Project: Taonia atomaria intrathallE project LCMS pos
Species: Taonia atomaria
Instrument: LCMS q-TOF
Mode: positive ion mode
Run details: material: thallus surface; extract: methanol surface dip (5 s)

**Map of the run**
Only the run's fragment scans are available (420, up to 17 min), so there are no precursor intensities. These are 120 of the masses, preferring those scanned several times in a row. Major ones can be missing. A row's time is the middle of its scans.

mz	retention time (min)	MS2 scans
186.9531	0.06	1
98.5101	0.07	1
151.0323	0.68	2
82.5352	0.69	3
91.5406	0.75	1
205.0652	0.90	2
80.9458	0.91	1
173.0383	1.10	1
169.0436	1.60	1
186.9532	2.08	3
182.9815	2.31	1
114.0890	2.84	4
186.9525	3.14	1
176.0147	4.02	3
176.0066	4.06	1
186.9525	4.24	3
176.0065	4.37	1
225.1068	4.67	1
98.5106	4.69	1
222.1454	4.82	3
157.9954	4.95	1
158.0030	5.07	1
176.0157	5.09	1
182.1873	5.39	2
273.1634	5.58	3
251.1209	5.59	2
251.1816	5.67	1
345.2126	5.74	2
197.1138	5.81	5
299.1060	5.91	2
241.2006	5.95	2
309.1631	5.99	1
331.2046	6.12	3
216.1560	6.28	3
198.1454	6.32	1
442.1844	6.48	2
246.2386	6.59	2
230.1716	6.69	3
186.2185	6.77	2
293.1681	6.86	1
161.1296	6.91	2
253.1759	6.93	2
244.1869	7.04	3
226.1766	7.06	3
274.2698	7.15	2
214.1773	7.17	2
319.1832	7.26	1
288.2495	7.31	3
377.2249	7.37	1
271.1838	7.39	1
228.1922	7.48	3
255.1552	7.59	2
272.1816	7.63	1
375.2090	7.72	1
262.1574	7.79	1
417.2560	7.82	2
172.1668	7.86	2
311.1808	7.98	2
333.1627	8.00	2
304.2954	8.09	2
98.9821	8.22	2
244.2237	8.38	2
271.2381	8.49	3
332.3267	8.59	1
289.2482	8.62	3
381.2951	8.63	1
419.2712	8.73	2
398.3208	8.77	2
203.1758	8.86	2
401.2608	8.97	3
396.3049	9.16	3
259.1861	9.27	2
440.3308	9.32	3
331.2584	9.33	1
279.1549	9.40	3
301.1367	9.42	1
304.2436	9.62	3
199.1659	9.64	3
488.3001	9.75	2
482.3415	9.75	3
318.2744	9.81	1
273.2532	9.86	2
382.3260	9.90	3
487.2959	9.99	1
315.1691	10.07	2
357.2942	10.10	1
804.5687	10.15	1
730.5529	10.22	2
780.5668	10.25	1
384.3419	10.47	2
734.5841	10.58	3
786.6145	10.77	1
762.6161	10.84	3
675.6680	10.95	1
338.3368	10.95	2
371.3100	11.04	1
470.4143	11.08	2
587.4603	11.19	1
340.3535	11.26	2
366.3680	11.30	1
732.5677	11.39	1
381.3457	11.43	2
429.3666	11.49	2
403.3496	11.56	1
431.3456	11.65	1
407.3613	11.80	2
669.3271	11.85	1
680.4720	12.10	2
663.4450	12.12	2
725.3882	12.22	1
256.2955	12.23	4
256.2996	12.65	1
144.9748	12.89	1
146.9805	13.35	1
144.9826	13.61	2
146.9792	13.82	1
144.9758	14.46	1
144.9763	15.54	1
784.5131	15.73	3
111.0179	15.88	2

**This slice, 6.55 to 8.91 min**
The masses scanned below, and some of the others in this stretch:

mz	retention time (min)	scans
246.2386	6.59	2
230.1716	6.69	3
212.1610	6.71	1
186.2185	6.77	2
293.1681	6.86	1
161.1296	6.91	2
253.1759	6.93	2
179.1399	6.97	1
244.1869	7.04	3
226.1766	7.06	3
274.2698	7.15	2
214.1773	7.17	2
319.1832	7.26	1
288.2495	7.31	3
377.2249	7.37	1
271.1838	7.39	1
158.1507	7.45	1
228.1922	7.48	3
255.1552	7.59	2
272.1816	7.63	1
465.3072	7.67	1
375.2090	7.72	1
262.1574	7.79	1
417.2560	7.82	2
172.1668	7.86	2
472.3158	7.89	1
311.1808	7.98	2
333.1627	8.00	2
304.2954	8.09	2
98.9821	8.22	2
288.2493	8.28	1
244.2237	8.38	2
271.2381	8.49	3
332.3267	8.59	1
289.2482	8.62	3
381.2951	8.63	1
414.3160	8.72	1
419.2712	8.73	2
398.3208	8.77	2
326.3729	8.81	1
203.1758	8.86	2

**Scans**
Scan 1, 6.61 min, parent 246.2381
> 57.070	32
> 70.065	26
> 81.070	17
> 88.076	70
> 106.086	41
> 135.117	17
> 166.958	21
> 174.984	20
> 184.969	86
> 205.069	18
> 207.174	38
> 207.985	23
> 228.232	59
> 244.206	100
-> Ion C14H32NO2+, likely [M+H]+ of C14H31NO2; structure open.

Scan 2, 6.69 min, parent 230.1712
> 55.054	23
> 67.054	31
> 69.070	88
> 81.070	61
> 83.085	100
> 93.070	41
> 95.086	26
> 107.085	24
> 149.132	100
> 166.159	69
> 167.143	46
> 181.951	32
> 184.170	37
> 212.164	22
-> Best ion formula, uncertain: C12H24NO3+.
Assigned peaks:
212.164 C12H22NO2+ loss of H2O
184.170 C11H22NO+ loss of CH2O2
167.143 C11H19O+ loss of CH5NO2
166.159 C11H20N+ loss of CH2O2 + H2O
149.132 C11H17+
107.085 C8H11+
95.086 C7H11+ loss of C5H13NO3
93.070 C7H9+
83.085 C6H11+ loss of C6H13NO3
81.070 C6H9+ loss of C6H15NO3
69.070 C5H9+ loss of C7H15NO3
67.054 C5H7+ loss of C7H17NO3
55.054 C4H7+ loss of C8H17NO3

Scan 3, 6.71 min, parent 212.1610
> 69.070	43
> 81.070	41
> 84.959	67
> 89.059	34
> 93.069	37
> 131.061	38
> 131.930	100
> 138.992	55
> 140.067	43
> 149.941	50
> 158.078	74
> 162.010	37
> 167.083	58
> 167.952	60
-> Best ion formula, uncertain: C12H22NO2+. Another ion of the same compound would help confirm this. Much of the strong signal is not assigned to this ion.

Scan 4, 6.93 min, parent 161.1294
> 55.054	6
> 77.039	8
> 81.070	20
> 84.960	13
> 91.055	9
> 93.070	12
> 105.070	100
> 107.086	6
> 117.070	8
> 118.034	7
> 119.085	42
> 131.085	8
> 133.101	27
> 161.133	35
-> Ion formula C12H17+; adduct and structure open.
Assigned peaks:
161.133 C12H17+ precursor
133.101 C10H13+ loss of C2H4
131.085 C10H11+ loss of C2H6
119.085 C9H11+ loss of C3H6
117.070 C9H9+ loss of C3H8
107.086 C8H11+ loss of C4H6
105.070 C8H9+ loss of C4H8
93.070 C7H9+ loss of C5H8
91.055 C7H7+ loss of C5H10
81.070 C6H9+ loss of C6H8
77.039 C6H5+ loss of C6H12
55.054 C4H7+ loss of C8H10

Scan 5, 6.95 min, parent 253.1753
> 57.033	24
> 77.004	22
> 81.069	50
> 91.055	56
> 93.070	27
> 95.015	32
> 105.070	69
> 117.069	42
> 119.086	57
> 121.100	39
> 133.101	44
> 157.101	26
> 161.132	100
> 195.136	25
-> Best ion formula, uncertain: C15H25O3+.
Assigned peaks:
161.132 C12H17+ loss of C3H8O3
157.101 C12H13+
133.101 C10H13+ loss of C5H12O3
119.086 C9H11+ loss of C6H14O3
117.069 C9H9+
105.070 C8H9+ loss of C7H16O3
93.070 C7H9+ loss of C8H16O3
91.055 C7H7+ loss of C8H18O3
81.069 C6H9+ loss of C9H16O3
57.033 C3H5O+ loss of C12H20O2

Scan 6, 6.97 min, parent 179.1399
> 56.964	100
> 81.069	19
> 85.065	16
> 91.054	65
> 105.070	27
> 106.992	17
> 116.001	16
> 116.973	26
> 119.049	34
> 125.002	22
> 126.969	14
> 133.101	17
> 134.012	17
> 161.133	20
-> Best ion formula, uncertain: C12H19O+. Another ion of the same compound would help confirm this. Much of the strong signal is not assigned to this ion.

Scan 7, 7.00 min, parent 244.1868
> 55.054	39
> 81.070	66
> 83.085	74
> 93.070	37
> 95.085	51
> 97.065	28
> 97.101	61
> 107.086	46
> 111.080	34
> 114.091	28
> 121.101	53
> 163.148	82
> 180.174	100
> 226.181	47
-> Ion C13H26NO3+, likely [M+H]+ of C13H25NO3; structure open. Class: Fatty Acyls.
Possible structures for C13H25NO3 [M+H]+ (probability):
19% 13-amino-13-oxotridecanoic acid, NC(=O)CCCCCCCCCCCC(=O)O (in silico)
81% something else
Assigned peaks:
226.181 C13H24NO2+ loss of H2O
180.174 C12H22N+ loss of CH2O2 + H2O
163.148 C12H19+
121.101 C9H13+
114.091 C6H12NO+ loss of C7H14O2
111.080 C7H11O+ loss of C6H15NO2
107.086 C8H11+
97.101 C7H13+ loss of C6H13NO3
97.065 C6H9O+ loss of C7H17NO2
95.085 C7H11+ loss of C6H15NO3
93.070 C7H9+
83.085 C6H11+ loss of C7H15NO3
81.070 C6H9+ loss of C7H17NO3
55.054 C4H7+ loss of C9H19NO3

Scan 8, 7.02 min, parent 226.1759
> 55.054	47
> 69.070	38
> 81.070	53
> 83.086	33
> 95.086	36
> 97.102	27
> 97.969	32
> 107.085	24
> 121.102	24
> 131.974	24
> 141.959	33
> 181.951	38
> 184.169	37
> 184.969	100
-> Appears at about the same time as scan 7, and together they fit one molecule, C13H25NO3, as [M+H]+ there and [M+H-H2O]+ here. The ion is then C13H24NO2+.

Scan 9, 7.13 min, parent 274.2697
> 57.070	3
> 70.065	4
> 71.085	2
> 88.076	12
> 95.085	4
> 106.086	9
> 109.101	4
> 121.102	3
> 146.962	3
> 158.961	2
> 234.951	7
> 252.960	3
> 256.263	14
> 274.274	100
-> [M+H]+ of C16H35NO2; a weak lead is Lauryldiethanolamine, CCCCCCCCCCCCN(CCO)CCO or something close to it. A better scan would help confirm this.
Assigned peaks:
274.274 C16H36NO2+ precursor
256.263 C16H34NO+ loss of H2O
121.102 C9H13+
109.101 C8H13+
106.086 C4H12NO2+ loss of C12H24
95.085 C7H11+
88.076 C4H10NO+ loss of C12H26O
71.085 C5H11+
70.065 C4H8N+
57.070 C4H9+

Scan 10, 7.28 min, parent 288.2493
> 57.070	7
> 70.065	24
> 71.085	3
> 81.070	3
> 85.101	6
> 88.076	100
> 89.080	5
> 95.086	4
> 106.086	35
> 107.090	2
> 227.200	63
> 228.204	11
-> [M+H]+ of C16H33NO3; a weak lead is Lauryl diethanolamide, CCCCCCCCCCCC(=O)N(CCO)CCO or something close to it.
Possible structures for C16H33NO3 [M+H]+ (probability):
23% Lauryl diethanolamide, CCCCCCCCCCCC(=O)N(CCO)CCO
77% something else
Assigned peaks:
227.200 C14H27O2+ loss of C2H7NO
106.086 C4H12NO2+ loss of C12H22O
95.086 C7H11+
88.076 C4H10NO+
85.101 C6H13+
70.065 C4H8N+
57.070 C4H9+

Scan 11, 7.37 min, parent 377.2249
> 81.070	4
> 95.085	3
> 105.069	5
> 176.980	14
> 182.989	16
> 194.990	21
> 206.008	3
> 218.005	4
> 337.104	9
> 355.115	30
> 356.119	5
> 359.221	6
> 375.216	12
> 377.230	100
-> Best ion formula, uncertain: C20H34NaO5+. The call may need more than this one scan.

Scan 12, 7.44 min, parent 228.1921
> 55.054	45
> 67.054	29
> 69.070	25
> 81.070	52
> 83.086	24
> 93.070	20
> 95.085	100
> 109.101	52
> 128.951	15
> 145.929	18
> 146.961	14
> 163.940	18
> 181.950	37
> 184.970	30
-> Ion formula C13H26NO2+; adduct and structure open.
Assigned peaks:
109.101 C8H13+ loss of C5H13NO2
95.085 C7H11+ loss of C6H15NO2
93.070 C7H9+
83.086 C6H11+ loss of C7H15NO2
81.070 C6H9+ loss of C7H17NO2
69.070 C5H9+ loss of C8H17NO2
67.054 C5H7+ loss of C8H19NO2
55.054 C4H7+ loss of C9H19NO2

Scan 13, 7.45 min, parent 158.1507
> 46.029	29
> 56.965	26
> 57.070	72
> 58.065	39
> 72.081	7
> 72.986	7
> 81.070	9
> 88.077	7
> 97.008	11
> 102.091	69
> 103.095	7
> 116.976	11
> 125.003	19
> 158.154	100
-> Ion C9H20NO+, likely [M+H]+ of C9H19NO; structure open.
Assigned peaks:
158.154 C9H20NO+ precursor
102.091 C5H12NO+ loss of C4H8
81.070 C6H9+
72.081 C4H10N+ loss of C5H10O
58.065 C3H8N+ loss of C6H12O
57.070 C4H9+ loss of C5H11NO
46.029 CH4NO+ loss of C8H16

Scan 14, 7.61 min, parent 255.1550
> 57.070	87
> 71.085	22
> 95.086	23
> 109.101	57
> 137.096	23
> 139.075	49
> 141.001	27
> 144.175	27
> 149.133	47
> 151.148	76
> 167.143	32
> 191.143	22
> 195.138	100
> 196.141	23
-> Ion C14H23O4+, likely [M+H]+ of C14H22O4; structure open.
Assigned peaks:
195.138 C12H19O2+ loss of C2H4O2
191.143 C13H19O+ loss of CH2O2 + H2O
167.143 C11H19O+ loss of C3H4O3
151.148 C11H19+ loss of C3H4O4
149.133 C11H17+ loss of C3H6O4
139.075 C8H11O2+ loss of C6H12O2
137.096 C9H13O+ loss of C5H10O3
109.101 C8H13+ loss of C6H10O4
95.086 C7H11+ loss of C7H12O4
71.085 C5H11+ loss of C9H12O4
57.070 C4H9+ loss of C10H14O4

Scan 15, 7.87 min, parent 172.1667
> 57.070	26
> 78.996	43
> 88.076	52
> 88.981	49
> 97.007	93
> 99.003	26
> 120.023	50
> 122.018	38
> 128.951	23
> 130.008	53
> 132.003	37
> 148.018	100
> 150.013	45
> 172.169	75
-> Ion C10H22NO+, likely [M+H]+ of C10H21NO; structure open. Much of the strong signal is not assigned to this ion.

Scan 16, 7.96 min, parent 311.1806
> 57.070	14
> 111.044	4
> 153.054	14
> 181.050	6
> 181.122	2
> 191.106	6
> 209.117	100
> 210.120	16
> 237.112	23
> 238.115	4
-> Best ion formula, uncertain: C17H27O5+.
Assigned peaks:
237.112 C13H17O4+ loss of C4H10O
209.117 C12H17O3+ loss of C5H10O2
191.106 C12H15O2+ loss of C5H12O3
181.050 C9H9O4+ loss of C8H18O
153.054 C8H9O3+ loss of C9H18O2
111.044 C6H7O2+
57.070 C4H9+

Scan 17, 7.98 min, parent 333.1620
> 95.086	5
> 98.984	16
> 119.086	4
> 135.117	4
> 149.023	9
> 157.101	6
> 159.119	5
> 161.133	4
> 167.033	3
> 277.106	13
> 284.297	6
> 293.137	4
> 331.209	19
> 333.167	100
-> Best ion formula, uncertain: C17H26NaO5+. Another ion of the same compound would help confirm this.

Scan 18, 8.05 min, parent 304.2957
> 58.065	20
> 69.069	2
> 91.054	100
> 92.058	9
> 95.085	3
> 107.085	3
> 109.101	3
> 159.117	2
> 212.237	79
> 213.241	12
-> Benzododecinium, CCCCCCCCCCCC[N+](C)(C)Cc1ccccc1 or a close isomer (C21H38N, [M]+). Class: Benzene and substituted derivatives.
Assigned peaks:
212.237 C14H30N+ loss of C7H8
91.054 C7H7+
58.065 C3H8N+

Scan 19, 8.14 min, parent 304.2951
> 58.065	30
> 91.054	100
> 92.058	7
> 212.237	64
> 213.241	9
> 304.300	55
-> Benzododecinium, CCCCCCCCCCCC[N+](C)(C)Cc1ccccc1 or a close isomer (C21H38N, [M]+). Class: Benzene and substituted derivatives.
Assigned peaks:
304.300 C21H38N+ precursor
212.237 C14H30N+ loss of C7H8
91.054 C7H7+
58.065 C3H8N+

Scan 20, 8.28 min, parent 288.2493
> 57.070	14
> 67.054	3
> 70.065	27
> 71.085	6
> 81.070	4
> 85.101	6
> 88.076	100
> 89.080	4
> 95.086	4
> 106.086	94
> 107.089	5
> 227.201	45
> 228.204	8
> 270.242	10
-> Lauryl diethanolamide, CCCCCCCCCCCC(=O)N(CCO)CCO or a close isomer (C16H33NO3, [M+H]+). Class: Fatty Acyls.
Possible structures for C16H33NO3 [M+H]+ (probability):
15% Lauryl diethanolamide, CCCCCCCCCCCC(=O)N(CCO)CCO
85% something else
Assigned peaks:
270.242 C16H32NO2+ loss of H2O
227.201 C14H27O2+ loss of C2H7NO
106.086 C4H12NO2+ loss of C12H22O
95.086 C7H11+
88.076 C4H10NO+
85.101 C6H13+
81.070 C6H9+
71.085 C5H11+
70.065 C4H8N+
57.070 C4H9+

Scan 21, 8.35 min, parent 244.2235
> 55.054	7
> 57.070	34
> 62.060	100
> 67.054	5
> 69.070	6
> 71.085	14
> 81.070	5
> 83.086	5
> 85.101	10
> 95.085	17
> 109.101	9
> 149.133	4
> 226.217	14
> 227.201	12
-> Likely N-lauroylethanolamine, CCCCCCCCCCCC(=O)NCCO or a close isomer (C14H29NO2, [M+H]+). Class: Organonitrogen compounds.
Assigned peaks:
227.201 C14H27O2+ loss of NH3
226.217 C14H28NO+ loss of H2O
149.133 C11H17+
109.101 C8H13+
95.085 C7H11+
85.101 C6H13+ loss of C8H17NO2
83.086 C6H11+ loss of C8H19NO2
81.070 C6H9+
71.085 C5H11+ loss of C9H19NO2
69.070 C5H9+ loss of C9H21NO2
67.054 C5H7+
62.060 C2H8NO+ loss of C12H22O
57.070 C4H9+ loss of C10H21NO2
55.054 C4H7+ loss of C10H23NO2

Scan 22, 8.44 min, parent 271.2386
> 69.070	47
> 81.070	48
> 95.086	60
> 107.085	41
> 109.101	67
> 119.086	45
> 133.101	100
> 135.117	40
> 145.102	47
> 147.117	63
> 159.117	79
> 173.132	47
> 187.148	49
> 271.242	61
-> Ion formula C20H31+; adduct and structure open.
Assigned peaks:
271.242 C20H31+ precursor
187.148 C14H19+ loss of C6H12
173.132 C13H17+ loss of C7H14
159.117 C12H15+ loss of C8H16
147.117 C11H15+ loss of C9H16
145.102 C11H13+ loss of C9H18
135.117 C10H15+ loss of C10H16
133.101 C10H13+ loss of C10H18
119.086 C9H11+ loss of C11H20
109.101 C8H13+ loss of C12H18
107.085 C8H11+ loss of C12H20
95.086 C7H11+ loss of C13H20
81.070 C6H9+ loss of C14H22
69.070 C5H9+

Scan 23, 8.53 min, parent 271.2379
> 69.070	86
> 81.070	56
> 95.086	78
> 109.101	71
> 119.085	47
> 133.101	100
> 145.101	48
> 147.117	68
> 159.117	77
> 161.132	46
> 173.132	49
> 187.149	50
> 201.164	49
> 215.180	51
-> Best ion formula, uncertain: C20H31+.
Assigned peaks:
215.180 C16H23+ loss of C4H8
201.164 C15H21+ loss of C5H10
187.149 C14H19+ loss of C6H12
173.132 C13H17+ loss of C7H14
161.132 C12H17+ loss of C8H14
159.117 C12H15+ loss of C8H16
147.117 C11H15+ loss of C9H16
145.101 C11H13+ loss of C9H18
133.101 C10H13+ loss of C10H18
119.085 C9H11+ loss of C11H20
109.101 C8H13+ loss of C12H18
95.086 C7H11+ loss of C13H20
81.070 C6H9+ loss of C14H22
69.070 C5H9+

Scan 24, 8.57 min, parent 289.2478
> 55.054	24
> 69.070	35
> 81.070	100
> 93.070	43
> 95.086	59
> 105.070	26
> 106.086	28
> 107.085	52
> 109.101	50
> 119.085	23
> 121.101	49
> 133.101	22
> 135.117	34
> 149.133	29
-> Ion formula C20H33O+; adduct and structure open.
Assigned peaks:
149.133 C11H17+ loss of C9H16O
135.117 C10H15+ loss of C10H18O
133.101 C10H13+ loss of C10H20O
121.101 C9H13+ loss of C11H20O
119.085 C9H11+ loss of C11H22O
109.101 C8H13+ loss of C12H20O
107.085 C8H11+ loss of C12H22O
105.070 C8H9+ loss of C12H24O
95.086 C7H11+ loss of C13H22O
93.070 C7H9+ loss of C13H24O
81.070 C6H9+
69.070 C5H9+
55.054 C4H7+

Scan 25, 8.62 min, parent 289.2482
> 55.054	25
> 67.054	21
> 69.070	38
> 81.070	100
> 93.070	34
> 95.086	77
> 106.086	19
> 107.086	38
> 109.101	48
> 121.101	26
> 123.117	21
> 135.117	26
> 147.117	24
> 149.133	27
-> Ion formula C20H33O+; adduct and structure open.
Assigned peaks:
149.133 C11H17+ loss of C9H16O
147.117 C11H15+ loss of C9H18O
135.117 C10H15+ loss of C10H18O
123.117 C9H15+ loss of C11H18O
121.101 C9H13+ loss of C11H20O
109.101 C8H13+ loss of C12H20O
107.086 C8H11+ loss of C12H22O
95.086 C7H11+ loss of C13H22O
93.070 C7H9+ loss of C13H24O
81.070 C6H9+
69.070 C5H9+
67.054 C5H7+
55.054 C4H7+

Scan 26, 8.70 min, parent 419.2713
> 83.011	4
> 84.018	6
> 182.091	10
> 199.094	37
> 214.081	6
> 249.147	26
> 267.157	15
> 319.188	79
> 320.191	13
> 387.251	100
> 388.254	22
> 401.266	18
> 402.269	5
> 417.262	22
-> Ion C23H40NaO5+, likely [M+Na]+ of C23H40O5; structure open. Another ion of the same compound would help confirm this.
Assigned peaks:
401.266 C23H38NaO4+ loss of H2O
387.251 C22H36NaO4+ loss of CH4O
319.188 C17H28NaO4+ loss of C6H12O
267.157 C13H24NaO4+ loss of C10H16O
249.147 C13H22NaO3+ loss of C10H18O2
199.094 C8H16NaO4+
83.011 C2H4NaO2+

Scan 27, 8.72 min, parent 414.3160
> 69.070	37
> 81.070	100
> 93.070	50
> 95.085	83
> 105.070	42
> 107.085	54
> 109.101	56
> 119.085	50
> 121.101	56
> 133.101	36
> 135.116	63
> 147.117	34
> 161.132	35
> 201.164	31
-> Appears at about the same time as scan 26, and the two masses fit one molecule, C23H40O5, as [M+Na]+ there and [M+NH4]+ here. The ion is then C23H44NO5+.
Assigned peaks:
201.164 C15H21+
161.132 C12H17+
147.117 C11H15+
135.116 C10H15+
133.101 C10H13+
121.101 C9H13+
119.085 C9H11+
109.101 C8H13+
107.085 C8H11+
105.070 C8H9+
95.085 C7H11+
93.070 C7H9+
81.070 C6H9+
69.070 C5H9+

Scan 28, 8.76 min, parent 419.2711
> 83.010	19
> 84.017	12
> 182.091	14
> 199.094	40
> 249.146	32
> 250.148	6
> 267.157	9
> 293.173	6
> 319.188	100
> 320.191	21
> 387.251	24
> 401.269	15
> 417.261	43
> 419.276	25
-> Ion C23H40NaO5+, likely [M+Na]+ of C23H40O5; structure open. Another ion of the same compound would help confirm this.
Assigned peaks:
419.276 C23H40NaO5+ precursor
387.251 C22H36NaO4+ loss of CH4O
319.188 C17H28NaO4+ loss of C6H12O
293.173 C15H26NaO4+ loss of C8H14O
267.157 C13H24NaO4+ loss of C10H16O
249.146 C13H22NaO3+ loss of C10H18O2
199.094 C8H16NaO4+
83.010 C2H4NaO2+

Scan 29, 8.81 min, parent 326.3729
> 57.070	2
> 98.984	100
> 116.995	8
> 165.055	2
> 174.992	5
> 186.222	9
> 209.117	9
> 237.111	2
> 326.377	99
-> Best ion formula, uncertain: C22H48N+. A better scan would help confirm this. Much of the strong signal is not assigned to this ion.

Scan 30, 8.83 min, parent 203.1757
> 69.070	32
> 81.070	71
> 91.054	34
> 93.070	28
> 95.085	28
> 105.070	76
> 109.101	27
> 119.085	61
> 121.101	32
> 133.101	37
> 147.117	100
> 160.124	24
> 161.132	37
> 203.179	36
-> Ion formula C15H23+; adduct and structure open.
Assigned peaks:
203.179 C15H23+ precursor
161.132 C12H17+ loss of C3H6
160.124 C12H16+•
147.117 C11H15+ loss of C4H8
133.101 C10H13+ loss of C5H10
121.101 C9H13+ loss of C6H10
119.085 C9H11+ loss of C6H12
109.101 C8H13+ loss of C7H10
105.070 C8H9+ loss of C7H14
95.085 C7H11+ loss of C8H12
93.070 C7H9+ loss of C8H14
91.054 C7H7+ loss of C8H16
81.070 C6H9+ loss of C9H14
69.070 C5H9+ loss of C10H14

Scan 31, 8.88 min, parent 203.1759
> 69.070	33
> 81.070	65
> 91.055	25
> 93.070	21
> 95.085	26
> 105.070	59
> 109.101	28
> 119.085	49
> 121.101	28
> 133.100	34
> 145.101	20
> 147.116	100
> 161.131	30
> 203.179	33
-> Ion formula C15H23+; adduct and structure open.
Assigned peaks:
203.179 C15H23+ precursor
147.116 C11H15+ loss of C4H8
145.101 C11H13+ loss of C4H10
133.100 C10H13+ loss of C5H10
121.101 C9H13+ loss of C6H10
119.085 C9H11+ loss of C6H12
109.101 C8H13+ loss of C7H10
105.070 C8H9+ loss of C7H14
95.085 C7H11+ loss of C8H12
93.070 C7H9+ loss of C8H14
91.055 C7H7+ loss of C8H16
81.070 C6H9+ loss of C9H14
69.070 C5H9+ loss of C10H14

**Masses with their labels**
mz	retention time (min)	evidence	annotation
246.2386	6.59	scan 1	probably C14H31NO2 [M+H]+
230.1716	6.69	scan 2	tentatively C12H24NO3+
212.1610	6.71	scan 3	tentatively C12H22NO2+ (the spectrum may be mixed)
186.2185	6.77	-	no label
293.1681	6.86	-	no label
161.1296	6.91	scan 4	C12H17+
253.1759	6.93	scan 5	tentatively C15H25O3+
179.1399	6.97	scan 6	tentatively C12H19O+ (the spectrum may be mixed)
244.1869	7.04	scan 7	probably C13H25NO3 [M+H]+
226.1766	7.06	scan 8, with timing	probably [M+H-H2O]+ of the molecule that gives 244.1869 (C13H25NO3)
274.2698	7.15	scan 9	tentatively Lauryldiethanolamine or an isomer, C16H35NO2 [M+H]+, usually a lab contaminant
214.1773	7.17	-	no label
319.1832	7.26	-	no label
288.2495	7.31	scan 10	tentatively Lauryl diethanolamide or an isomer, C16H33NO3 [M+H]+, usually a lab contaminant
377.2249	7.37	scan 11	tentatively C20H34NaO5+
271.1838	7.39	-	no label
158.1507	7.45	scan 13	probably C9H19NO [M+H]+
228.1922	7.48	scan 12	C13H26NO2+
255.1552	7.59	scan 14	probably C14H22O4 [M+H]+
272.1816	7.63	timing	probably [M+NH4]+ of the molecule that gives 255.1552 (C14H22O4)
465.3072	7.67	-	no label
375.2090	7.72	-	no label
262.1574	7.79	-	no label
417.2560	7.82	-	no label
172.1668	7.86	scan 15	probably C10H21NO [M+H]+ (the spectrum may be mixed)
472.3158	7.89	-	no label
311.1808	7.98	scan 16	tentatively C17H27O5+
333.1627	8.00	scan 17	tentatively C17H26NaO5+
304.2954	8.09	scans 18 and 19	Benzododecinium or an isomer, C21H38N [M]+, usually a lab contaminant
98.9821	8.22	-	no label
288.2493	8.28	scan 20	Lauryl diethanolamide or an isomer, C16H33NO3 [M+H]+, usually a lab contaminant
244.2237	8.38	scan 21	likely N-lauroylethanolamine or an isomer, C14H29NO2 [M+H]+
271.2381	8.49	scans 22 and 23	C20H31+
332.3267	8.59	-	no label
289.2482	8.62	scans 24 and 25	C20H33O+
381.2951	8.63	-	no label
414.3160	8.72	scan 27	probably C23H40O5 [M+NH4]+
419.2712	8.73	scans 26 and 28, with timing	probably [M+Na]+ of the molecule that gives 414.3160 (C23H40O5)
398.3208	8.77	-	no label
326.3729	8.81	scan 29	tentatively C22H48N+ (the spectrum may be mixed)
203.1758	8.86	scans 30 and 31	C15H23+

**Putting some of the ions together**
- At 7.04 min, 2 masses probably come from one molecule, C13H25NO3: 244.1869 [M+H]+ and 226.1766 [M+H-H2O]+.
- At 7.59 min, 2 masses probably come from one molecule, C14H22O4: 255.1552 [M+H]+ and 272.1816 [M+NH4]+.
- At 8.72 min, 2 masses probably come from one molecule, C23H40O5: 414.3160 [M+NH4]+ and 419.2712 [M+Na]+.